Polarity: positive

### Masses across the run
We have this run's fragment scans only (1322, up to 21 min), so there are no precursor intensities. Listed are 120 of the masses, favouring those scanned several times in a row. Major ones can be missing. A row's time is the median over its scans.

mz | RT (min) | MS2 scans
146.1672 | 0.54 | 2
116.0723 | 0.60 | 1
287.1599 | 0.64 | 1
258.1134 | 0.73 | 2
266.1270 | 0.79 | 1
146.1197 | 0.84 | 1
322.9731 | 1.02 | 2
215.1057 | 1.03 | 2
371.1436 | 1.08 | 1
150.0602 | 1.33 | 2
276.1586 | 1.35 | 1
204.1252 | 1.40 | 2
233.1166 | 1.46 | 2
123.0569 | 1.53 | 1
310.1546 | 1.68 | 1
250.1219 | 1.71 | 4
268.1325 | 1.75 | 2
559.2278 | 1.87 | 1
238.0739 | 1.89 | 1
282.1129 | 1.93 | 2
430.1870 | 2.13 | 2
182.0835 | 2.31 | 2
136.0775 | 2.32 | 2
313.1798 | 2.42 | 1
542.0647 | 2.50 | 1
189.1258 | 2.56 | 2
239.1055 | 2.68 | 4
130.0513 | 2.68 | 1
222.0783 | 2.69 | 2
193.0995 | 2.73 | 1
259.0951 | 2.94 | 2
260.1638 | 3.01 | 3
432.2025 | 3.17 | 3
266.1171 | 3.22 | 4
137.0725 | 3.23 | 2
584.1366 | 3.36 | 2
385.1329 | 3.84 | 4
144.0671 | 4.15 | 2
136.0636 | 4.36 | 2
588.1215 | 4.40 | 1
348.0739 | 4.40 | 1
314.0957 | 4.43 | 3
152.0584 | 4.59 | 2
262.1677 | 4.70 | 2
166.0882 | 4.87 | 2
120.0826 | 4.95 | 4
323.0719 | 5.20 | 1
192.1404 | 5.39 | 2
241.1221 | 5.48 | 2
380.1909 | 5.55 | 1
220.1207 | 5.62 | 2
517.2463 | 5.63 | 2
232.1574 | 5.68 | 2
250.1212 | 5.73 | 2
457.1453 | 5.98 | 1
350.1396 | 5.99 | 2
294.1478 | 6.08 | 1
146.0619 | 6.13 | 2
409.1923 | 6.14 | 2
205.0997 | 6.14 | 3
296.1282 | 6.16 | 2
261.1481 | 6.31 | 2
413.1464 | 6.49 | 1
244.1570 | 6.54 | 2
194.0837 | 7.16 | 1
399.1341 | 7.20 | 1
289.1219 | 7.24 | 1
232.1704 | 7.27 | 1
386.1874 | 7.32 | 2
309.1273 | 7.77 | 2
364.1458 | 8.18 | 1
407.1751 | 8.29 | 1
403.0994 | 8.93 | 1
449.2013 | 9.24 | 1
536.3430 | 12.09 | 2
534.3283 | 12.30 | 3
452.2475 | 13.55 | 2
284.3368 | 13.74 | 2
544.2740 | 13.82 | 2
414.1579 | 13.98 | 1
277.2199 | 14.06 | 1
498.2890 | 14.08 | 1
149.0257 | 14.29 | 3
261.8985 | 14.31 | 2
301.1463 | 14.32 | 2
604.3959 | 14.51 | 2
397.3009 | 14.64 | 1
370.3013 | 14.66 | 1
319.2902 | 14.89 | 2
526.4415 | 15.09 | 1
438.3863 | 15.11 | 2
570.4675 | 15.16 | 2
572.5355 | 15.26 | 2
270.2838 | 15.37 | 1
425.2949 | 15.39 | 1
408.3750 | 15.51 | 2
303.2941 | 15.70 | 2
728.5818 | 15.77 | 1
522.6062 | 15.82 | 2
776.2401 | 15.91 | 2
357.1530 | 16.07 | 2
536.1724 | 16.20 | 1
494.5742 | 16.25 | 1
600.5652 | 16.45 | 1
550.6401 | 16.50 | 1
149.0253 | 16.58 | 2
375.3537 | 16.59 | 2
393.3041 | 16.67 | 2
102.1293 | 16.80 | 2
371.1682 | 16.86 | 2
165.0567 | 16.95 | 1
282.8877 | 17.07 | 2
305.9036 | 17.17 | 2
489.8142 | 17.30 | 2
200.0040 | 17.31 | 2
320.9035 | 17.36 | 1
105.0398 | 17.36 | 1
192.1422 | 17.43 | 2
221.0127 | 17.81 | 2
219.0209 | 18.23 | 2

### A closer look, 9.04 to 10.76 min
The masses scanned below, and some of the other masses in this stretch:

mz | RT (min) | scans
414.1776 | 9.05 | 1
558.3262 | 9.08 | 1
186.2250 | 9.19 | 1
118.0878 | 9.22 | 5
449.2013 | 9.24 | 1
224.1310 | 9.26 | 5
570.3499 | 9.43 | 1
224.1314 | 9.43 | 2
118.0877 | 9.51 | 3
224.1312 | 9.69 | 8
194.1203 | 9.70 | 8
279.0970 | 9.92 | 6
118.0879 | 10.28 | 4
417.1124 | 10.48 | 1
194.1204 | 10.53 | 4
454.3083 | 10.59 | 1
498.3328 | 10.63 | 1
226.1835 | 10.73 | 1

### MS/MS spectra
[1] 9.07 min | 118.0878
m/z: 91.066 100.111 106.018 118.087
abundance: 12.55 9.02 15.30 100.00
Ion formula probably C5H12NO2+.

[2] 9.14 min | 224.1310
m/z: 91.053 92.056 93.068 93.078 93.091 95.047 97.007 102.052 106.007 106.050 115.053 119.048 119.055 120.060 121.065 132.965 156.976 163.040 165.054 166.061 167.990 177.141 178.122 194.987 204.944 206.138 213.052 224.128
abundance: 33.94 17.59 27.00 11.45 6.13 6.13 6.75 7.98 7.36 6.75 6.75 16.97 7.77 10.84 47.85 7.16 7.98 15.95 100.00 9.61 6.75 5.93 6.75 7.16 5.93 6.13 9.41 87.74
Ion formula probably C12H18NO3+.
Annotated peaks: 91.053 = C7H7+; 93.068 = C7H9+; 95.047 = C6H7O+; 106.050 = C3H8NO3+; 115.053 = C9H7+; 119.048 = C8H7O+; 121.065 = C8H9O+; 165.054 = C9H9O3+; 178.122 = C11H16NO+; 224.128 = C12H18NO3+ (precursor)

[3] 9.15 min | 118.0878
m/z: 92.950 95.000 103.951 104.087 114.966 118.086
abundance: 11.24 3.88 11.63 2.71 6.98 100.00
Ion formula probably C5H12NO2+.

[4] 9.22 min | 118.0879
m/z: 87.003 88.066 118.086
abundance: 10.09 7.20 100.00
Ion formula probably C5H12NO2+. A better scan would help confirm this.

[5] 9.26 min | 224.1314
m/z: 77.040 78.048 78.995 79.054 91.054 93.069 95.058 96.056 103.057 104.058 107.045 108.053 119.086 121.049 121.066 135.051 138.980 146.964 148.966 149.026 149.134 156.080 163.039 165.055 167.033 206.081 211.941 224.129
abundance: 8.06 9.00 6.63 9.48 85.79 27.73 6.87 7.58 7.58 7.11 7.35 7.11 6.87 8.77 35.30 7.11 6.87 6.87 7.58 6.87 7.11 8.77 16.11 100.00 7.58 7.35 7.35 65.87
Ion formula probably C12H18NO3+.
Annotated peaks: 77.040 = C6H5+; 79.054 = C6H7+; 91.054 = C7H7+; 93.069 = C7H9+; 119.086 = C9H11+; 121.066 = C8H9O+; 149.134 = C11H17+; 156.080 = C11H10N+; 165.055 = C9H9O3+; 224.129 = C12H18NO3+ (precursor)

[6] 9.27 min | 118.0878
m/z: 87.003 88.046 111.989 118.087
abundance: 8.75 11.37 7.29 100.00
Ion formula probably C5H12NO2+.

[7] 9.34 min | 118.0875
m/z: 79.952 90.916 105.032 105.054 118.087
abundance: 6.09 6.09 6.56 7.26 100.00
Ion formula probably C5H12NO2+.

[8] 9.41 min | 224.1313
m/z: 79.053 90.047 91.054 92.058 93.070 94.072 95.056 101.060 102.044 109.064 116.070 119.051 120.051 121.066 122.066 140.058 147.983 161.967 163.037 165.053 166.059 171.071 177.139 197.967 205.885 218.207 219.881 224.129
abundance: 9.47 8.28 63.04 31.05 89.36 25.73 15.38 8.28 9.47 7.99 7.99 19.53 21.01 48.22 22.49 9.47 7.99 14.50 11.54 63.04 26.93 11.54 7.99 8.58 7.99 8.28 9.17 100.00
The ion is C12H18NO3+. A better scan would help confirm this.
Annotated peaks: 79.053 = C6H7+; 91.054 = C7H7+; 93.070 = C7H9+; 101.060 = C5H9O2+; 109.064 = C7H9O+; 116.070 = C5H10NO2+; 119.051 = C8H7O+; 121.066 = C8H9O+; 165.053 = C9H9O3+; 224.129 = C12H18NO3+ (precursor)

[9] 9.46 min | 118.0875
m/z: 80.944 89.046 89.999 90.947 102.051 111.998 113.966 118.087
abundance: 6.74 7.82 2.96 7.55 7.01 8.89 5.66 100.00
Ion formula probably C5H12NO2+.

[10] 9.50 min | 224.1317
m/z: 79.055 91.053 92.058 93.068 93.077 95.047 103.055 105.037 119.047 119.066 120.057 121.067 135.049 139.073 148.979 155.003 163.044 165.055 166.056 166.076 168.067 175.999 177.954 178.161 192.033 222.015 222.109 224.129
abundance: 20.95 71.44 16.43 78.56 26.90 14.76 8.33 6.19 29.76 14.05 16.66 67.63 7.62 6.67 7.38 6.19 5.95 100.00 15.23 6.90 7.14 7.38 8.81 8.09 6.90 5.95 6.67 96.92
The ion is C12H18NO3+. A better scan would help confirm this.
Annotated peaks: 79.055 = C6H7+; 91.053 = C7H7+; 93.068 = C7H9+; 103.055 = C8H7+; 165.055 = C9H9O3+; 168.067 = C8H10NO3+; 224.129 = C12H18NO3+ (precursor)

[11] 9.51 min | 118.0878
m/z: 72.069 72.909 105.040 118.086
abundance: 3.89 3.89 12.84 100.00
Ion formula probably C5H12NO2+.

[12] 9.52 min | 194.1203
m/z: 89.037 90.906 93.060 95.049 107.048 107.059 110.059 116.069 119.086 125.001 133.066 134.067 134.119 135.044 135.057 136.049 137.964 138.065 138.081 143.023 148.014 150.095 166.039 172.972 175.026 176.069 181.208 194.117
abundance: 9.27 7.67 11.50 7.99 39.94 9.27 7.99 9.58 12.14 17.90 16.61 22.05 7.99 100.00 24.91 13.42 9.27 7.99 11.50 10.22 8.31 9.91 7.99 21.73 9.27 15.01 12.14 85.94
Ion formula probably C11H16NO2+.
Annotated peaks: 89.037 = C7H5+; 95.049 = C6H7O+; 107.048 = C7H7O+; 110.059 = C6H8NO+; 119.086 = C9H11+; 133.066 = C9H9O+; 135.044 = C8H7O2+; 194.117 = C11H16NO2+ (precursor)

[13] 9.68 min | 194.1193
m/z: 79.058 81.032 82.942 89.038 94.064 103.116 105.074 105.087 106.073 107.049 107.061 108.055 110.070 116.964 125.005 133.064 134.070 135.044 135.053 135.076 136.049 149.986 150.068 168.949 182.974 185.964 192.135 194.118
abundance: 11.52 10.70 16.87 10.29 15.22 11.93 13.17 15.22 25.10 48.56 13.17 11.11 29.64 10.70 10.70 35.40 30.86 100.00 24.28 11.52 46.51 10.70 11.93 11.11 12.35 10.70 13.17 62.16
Ion C11H16NO2+, likely [M+H]+ of C11H15NO2; structure open. Much of the strong signal is not assigned to this ion.

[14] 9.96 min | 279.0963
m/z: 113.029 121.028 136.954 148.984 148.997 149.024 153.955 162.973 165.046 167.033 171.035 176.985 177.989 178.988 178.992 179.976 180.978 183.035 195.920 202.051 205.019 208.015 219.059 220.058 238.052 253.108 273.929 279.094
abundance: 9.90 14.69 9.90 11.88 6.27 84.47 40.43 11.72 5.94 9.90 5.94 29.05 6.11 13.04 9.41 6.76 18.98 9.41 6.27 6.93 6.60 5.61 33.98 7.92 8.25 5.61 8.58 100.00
Ion formula probably C18H16OP+. A better scan would help confirm this. Much of the strong signal is not assigned to this ion.

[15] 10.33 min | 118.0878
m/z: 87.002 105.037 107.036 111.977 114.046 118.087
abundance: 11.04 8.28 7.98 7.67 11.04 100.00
Ion formula probably C5H12NO2+.

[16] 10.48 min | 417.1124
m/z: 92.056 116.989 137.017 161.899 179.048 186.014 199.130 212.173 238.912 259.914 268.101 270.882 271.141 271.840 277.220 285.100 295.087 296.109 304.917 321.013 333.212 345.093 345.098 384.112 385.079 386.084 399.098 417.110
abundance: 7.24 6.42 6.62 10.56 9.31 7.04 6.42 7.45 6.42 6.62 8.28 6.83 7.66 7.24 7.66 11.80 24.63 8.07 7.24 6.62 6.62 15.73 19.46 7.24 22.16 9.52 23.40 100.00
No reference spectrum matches. Candidate ion formulas, none certain: C13H26N2O9PS+, score 0.11; C16H22N2O9P+, score 0.10. Losses from the precursor: H2O to 399.098.

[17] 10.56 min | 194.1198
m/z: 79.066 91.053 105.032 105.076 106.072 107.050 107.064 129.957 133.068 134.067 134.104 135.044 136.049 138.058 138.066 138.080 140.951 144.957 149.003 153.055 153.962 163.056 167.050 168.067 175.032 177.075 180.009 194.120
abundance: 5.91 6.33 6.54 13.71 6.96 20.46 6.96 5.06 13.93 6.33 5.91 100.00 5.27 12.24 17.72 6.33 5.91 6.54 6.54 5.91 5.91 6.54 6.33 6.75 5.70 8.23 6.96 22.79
Ion formula probably C11H16NO2+.
Annotated peaks: 91.053 = C7H7+; 105.032 = C7H5O+; 107.050 = C7H7O+; 135.044 = C8H7O2+; 194.120 = C11H16NO2+ (precursor)

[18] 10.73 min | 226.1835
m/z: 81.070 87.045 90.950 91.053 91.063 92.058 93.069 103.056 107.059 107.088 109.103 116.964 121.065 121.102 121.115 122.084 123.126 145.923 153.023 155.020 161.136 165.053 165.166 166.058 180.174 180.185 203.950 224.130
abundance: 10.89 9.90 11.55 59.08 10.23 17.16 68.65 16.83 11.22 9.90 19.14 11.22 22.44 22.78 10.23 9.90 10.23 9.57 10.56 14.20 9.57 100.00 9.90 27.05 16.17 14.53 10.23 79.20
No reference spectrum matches. Formula: undetermined. Fragments with one fitting formula: 121.102 C9H13+, 109.103 C8H13+, 87.045 C4H7O2+.

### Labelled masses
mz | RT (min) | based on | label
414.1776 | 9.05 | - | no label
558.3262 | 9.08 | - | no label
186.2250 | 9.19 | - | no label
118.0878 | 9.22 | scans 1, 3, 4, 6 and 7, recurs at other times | tentatively C5H12NO2+ (perhaps background, or a peak's tail)
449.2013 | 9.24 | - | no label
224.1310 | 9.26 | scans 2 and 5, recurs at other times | tentatively C12H18NO3+ (perhaps background, or a peak's tail)
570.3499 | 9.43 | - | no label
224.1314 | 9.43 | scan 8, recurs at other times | probably C12H18NO3+ (perhaps background, or a peak's tail)
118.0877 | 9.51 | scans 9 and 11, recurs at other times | tentatively C5H12NO2+ (perhaps background, or a peak's tail)
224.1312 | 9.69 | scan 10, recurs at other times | probably C12H18NO3+ (perhaps background, or a peak's tail)
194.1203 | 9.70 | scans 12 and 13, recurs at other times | probably C11H15NO2 [M+H]+ (the spectrum may be mixed) (perhaps background, or a peak's tail)
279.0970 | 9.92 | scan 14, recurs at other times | tentatively C18H16OP+ (the spectrum may be mixed) (perhaps background, or a peak's tail)
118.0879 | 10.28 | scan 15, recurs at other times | tentatively C5H12NO2+ (perhaps background, or a peak's tail)
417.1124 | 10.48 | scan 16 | no label
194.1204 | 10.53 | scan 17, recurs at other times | tentatively C11H16NO2+ (perhaps background, or a peak's tail)
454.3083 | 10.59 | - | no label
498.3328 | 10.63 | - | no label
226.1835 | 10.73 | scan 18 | no label